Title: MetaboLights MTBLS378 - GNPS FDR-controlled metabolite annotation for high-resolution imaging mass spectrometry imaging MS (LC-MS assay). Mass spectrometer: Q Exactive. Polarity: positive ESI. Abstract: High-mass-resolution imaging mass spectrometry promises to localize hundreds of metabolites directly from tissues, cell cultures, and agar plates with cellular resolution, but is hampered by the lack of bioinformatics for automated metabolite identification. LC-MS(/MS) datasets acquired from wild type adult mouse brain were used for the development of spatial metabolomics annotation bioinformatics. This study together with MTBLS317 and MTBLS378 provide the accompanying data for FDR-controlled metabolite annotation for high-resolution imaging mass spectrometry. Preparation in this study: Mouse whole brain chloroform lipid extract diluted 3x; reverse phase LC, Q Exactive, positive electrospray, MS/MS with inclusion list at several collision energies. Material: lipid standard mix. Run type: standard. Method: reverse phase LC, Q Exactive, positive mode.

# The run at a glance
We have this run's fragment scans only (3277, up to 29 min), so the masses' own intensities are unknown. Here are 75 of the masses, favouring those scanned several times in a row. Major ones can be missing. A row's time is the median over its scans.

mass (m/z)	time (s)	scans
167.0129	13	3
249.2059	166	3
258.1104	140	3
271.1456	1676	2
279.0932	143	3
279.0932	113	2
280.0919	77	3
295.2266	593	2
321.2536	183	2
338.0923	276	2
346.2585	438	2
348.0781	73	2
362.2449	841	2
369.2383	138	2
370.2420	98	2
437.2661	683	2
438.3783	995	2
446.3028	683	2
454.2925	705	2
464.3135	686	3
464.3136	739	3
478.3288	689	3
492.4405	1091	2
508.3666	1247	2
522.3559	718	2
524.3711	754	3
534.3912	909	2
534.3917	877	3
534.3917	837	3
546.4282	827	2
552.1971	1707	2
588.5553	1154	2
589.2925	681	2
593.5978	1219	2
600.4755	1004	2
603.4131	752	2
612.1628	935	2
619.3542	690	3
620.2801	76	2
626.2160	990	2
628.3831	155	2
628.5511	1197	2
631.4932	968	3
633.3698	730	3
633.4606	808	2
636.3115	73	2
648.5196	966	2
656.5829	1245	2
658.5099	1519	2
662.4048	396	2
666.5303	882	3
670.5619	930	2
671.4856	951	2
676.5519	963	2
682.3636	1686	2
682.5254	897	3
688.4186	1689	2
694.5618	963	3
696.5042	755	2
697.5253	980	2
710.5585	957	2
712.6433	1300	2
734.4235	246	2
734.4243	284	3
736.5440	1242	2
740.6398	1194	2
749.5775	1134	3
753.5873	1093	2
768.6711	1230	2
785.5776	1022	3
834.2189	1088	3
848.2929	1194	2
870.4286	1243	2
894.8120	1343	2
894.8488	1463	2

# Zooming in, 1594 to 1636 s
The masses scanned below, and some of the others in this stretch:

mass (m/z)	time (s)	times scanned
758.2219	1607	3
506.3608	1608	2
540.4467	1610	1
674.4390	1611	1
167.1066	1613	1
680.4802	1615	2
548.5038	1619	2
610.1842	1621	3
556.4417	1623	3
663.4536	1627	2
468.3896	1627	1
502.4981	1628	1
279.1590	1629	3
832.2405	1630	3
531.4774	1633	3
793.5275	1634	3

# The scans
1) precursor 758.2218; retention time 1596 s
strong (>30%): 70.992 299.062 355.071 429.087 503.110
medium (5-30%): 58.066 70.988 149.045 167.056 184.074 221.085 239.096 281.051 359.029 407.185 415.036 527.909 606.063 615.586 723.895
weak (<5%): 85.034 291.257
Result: Likely siloxane background ion. (p = 0.95)

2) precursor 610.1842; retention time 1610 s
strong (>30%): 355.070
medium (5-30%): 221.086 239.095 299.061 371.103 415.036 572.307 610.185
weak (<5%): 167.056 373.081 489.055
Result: Likely siloxane background ion. (p = 0.95)

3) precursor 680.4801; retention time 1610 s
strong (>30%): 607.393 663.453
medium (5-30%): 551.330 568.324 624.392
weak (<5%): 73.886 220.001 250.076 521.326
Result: [M+NH4]+ of C42H63O4P; best candidate, uncertain: Tris(2,4-di-tert-butylphenyl)phosphate, CC(C)(C)c1ccc(OP(=O)(Oc2ccc(C(C)(C)C)cc2C(C)(C)C)Oc2ccc(C(C)(C)C)cc2C(C)(C)C)c(C(C)(C)C)c1. This scan alone may not settle the call. (p = 0.69).
Peak formulas, by exact mass:
- 663.453 C42H64O4P+ (loss of NH3)
- 607.393 C38H56O4P+ (loss of C4H11N)
- 551.330 C34H48O4P+ (loss of C8H19N)
Ranked candidates for C42H63O4P [M+NH4]+:
- Tris(2,4-di-tert-butylphenyl)phosphate, CC(C)(C)c1ccc(OP(=O)(Oc2ccc(C(C)(C)C)cc2C(C)(C)C)Oc2ccc(C(C)(C)C)cc2C(C)(C)C)c(C(C)(C)C)c1, p=69%
- other, p=31%

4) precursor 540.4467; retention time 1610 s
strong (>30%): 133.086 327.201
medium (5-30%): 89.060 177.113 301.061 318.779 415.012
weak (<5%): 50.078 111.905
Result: [M+NH4]+ of C28H58O8; a weak lead is CCCCCCCCCCCCCCOCCOCCOCCOCCOCCOCCOCCO or something close to it. (p = 0.59). Class: Organooxygen compounds.
Peak formulas, by exact mass:
- 327.201 C14H31O8+

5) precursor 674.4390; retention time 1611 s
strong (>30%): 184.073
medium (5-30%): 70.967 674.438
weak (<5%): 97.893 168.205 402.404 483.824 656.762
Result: Likely the lipid PS 29:1 (C35H66NO10P, [M+H-H2O]+). (p = 0.71)

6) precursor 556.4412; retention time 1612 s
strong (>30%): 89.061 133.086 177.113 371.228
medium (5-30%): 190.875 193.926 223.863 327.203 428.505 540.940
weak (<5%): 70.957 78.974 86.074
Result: Likely Octaethylene glycol monododecyl ether, CCCCCCCCCCCCOCCOCCOCCOCCOCCOCCOCCOCCO or a close isomer (C28H58O9, [M+NH4]+). (p = 0.74). Class: Organooxygen compounds.
Peak formulas, by exact mass:
- 371.228 C16H35O9+ (loss of C12H27N)
- 177.113 C8H17O4+
- 133.086 C6H13O3+
- 89.061 C4H9O2+

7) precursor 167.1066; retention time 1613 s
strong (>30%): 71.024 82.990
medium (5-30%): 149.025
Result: Best ion formula, uncertain: C10H15O2+. Some main peaks are unassigned, so the spectrum may be mixed.

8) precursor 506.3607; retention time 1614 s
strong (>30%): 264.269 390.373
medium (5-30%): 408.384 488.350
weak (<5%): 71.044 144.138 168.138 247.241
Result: Likely the lipid CerP 26:1;O2 (C26H52NO6P, [M+H]+). (p = 0.79).
Peak formulas, by exact mass:
- 488.350 C26H51NO5P+ (loss of H2O)
- 408.384 C26H50NO2+ (loss of H3PO4)
- 264.269 C18H34N+

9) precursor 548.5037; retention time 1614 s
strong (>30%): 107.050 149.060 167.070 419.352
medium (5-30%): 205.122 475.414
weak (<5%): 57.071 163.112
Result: Likely Irganox 1076, CCCCCCCCCCCCCCCCCCOC(=O)CCc1cc(C(C)(C)C)c(O)c(C(C)(C)C)c1 or a close isomer (C35H62O3, [M+NH4]+). (p = 0.73). Class: Fatty Acyls.
Peak formulas, by exact mass:
- 419.352 C27H47O3+ (loss of C8H19N)
- 205.122 C13H17O2+
- 167.070 C9H11O3+
- 163.112 C11H15O+
- 149.060 C9H9O2+
- 107.050 C7H7O+

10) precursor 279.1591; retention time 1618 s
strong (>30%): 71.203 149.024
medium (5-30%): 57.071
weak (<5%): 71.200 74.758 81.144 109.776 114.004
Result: [M+H]+ of C16H22O4; a weak lead is Dibutyl phthalate, CCCCOC(=O)c1ccccc1C(=O)OCCCC or something close to it. (p = 0.61). Class: Benzene and substituted derivatives.
Peak formulas, by exact mass:
- 149.024 C8H5O3+ (loss of C8H18O)
- 57.071 C4H9+
Ranked candidates for C16H22O4 [M+H]+:
- Dibutyl phthalate, CCCCOC(=O)c1ccccc1C(=O)OCCCC, p=41%
- Diisobutyl phthalate, CC(C)COC(=O)c1ccccc1C(=O)OCC(C)C, p=10%
- MEHP, CCCCC(CC)COC(=O)c1ccccc1C(=O)O, p=7%
- Octyl hydrogen phthalate, CCCCCCCCOC(=O)c1ccccc1C(=O)O, p=6%
- other, p=36%

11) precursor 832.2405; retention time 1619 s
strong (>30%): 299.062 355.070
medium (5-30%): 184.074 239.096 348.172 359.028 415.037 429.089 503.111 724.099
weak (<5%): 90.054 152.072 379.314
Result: Likely siloxane background ion. (p = 0.95)

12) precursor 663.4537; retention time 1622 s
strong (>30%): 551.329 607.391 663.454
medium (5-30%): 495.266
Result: [M+H]+ of C42H63O4P, probably Tris(2,4-di-tert-butylphenyl)phosphate, CC(C)(C)c1ccc(OP(=O)(Oc2ccc(C(C)(C)C)cc2C(C)(C)C)Oc2ccc(C(C)(C)C)cc2C(C)(C)C)c(C(C)(C)C)c1. (p = 0.78). Class: Organic phosphoric acids and derivatives.
Peak formulas, by exact mass:
- 663.454 C42H64O4P+ (precursor)
- 607.391 C38H56O4P+ (loss of C4H8)
- 551.329 C34H48O4P+ (loss of C8H16)
- 495.266 C30H40O4P+ (loss of C12H24)
Ranked candidates for C42H63O4P [M+H]+:
- Tris(2,4-di-tert-butylphenyl)phosphate, CC(C)(C)c1ccc(OP(=O)(Oc2ccc(C(C)(C)C)cc2C(C)(C)C)Oc2ccc(C(C)(C)C)cc2C(C)(C)C)c(C(C)(C)C)c1, p=78%
- other, p=22%

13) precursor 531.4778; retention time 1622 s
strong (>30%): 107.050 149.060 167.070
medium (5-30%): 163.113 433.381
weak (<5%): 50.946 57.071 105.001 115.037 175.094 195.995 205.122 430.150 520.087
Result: Likely Irganox 1076, CCCCCCCCCCCCCCCCCCOC(=O)CCc1cc(C(C)(C)C)c(O)c(C(C)(C)C)c1 or a close isomer (C35H62O3, [M+H]+). (p = 0.75). Class: Fatty Acyls.
Peak formulas, by exact mass:
- 205.122 C13H17O2+
- 167.070 C9H11O3+
- 163.113 C11H15O+
- 149.060 C9H9O2+
- 107.050 C7H7O+
- 57.071 C4H9+

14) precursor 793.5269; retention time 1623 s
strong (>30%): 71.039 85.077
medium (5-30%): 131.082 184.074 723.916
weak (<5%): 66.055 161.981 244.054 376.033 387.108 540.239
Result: Fragments with one fitting formula: 131.082 C5H11N2O2+, 85.077 C4H9N2+. Formula: undetermined. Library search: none.

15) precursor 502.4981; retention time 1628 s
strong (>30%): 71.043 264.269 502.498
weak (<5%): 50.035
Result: Best ion formula, uncertain: C34H64NO+. (p = 0.88).
Peak formulas, by exact mass:
- 502.498 C34H64NO+ (precursor)
- 264.269 C18H34N+

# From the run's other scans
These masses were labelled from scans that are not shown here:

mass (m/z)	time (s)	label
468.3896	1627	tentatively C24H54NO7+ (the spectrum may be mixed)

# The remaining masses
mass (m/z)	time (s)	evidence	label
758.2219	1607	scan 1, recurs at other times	probably a siloxane background ion (perhaps background, or a peak's tail)
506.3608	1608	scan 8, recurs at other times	likely CerP 26:1;O2, C26H52NO6P [M+H]+, often an added standard (perhaps background, or a peak's tail)
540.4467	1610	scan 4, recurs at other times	tentatively CCCCCCCCCCCCCCOCCOCCOCCOCCOCCOCCOCCO or an isomer, C28H58O8 [M+NH4]+, usually a lab contaminant (perhaps background, or a peak's tail)
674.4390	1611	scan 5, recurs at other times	likely PS 29:1, C35H66NO10P [M+H-H2O]+ (perhaps background, or a peak's tail)
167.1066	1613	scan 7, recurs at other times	tentatively C10H15O2+ (the spectrum may be mixed) (perhaps background, or a peak's tail)
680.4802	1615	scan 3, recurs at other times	tentatively Tris(2,4-di-tert-butylphenyl)phosphate, C42H63O4P [M+NH4]+, usually a lab contaminant (perhaps background, or a peak's tail)
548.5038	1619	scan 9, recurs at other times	likely Irganox 1076 or an isomer, C35H62O3 [M+NH4]+, usually a lab contaminant (perhaps background, or a peak's tail)
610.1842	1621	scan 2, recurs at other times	probably a siloxane background ion (perhaps background, or a peak's tail)
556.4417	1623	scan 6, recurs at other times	likely Octaethylene glycol monododecyl ether or an isomer, C28H58O9 [M+NH4]+, usually a lab contaminant (perhaps background, or a peak's tail)
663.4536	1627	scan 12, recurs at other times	likely Tris(2,4-di-tert-butylphenyl)phosphate, C42H63O4P [M+H]+, usually a lab contaminant (perhaps background, or a peak's tail)
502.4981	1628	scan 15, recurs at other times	tentatively C34H64NO+ (perhaps background, or a peak's tail)
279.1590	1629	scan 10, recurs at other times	tentatively Dibutyl phthalate or an isomer, C16H22O4 [M+H]+, usually a lab contaminant (perhaps background, or a peak's tail)
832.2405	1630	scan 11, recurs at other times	probably a siloxane background ion (perhaps background, or a peak's tail)
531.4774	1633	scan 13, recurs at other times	likely Irganox 1076 or an isomer, C35H62O3 [M+H]+, usually a lab contaminant (perhaps background, or a peak's tail)
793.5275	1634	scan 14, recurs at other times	unknown (perhaps background, or a peak's tail)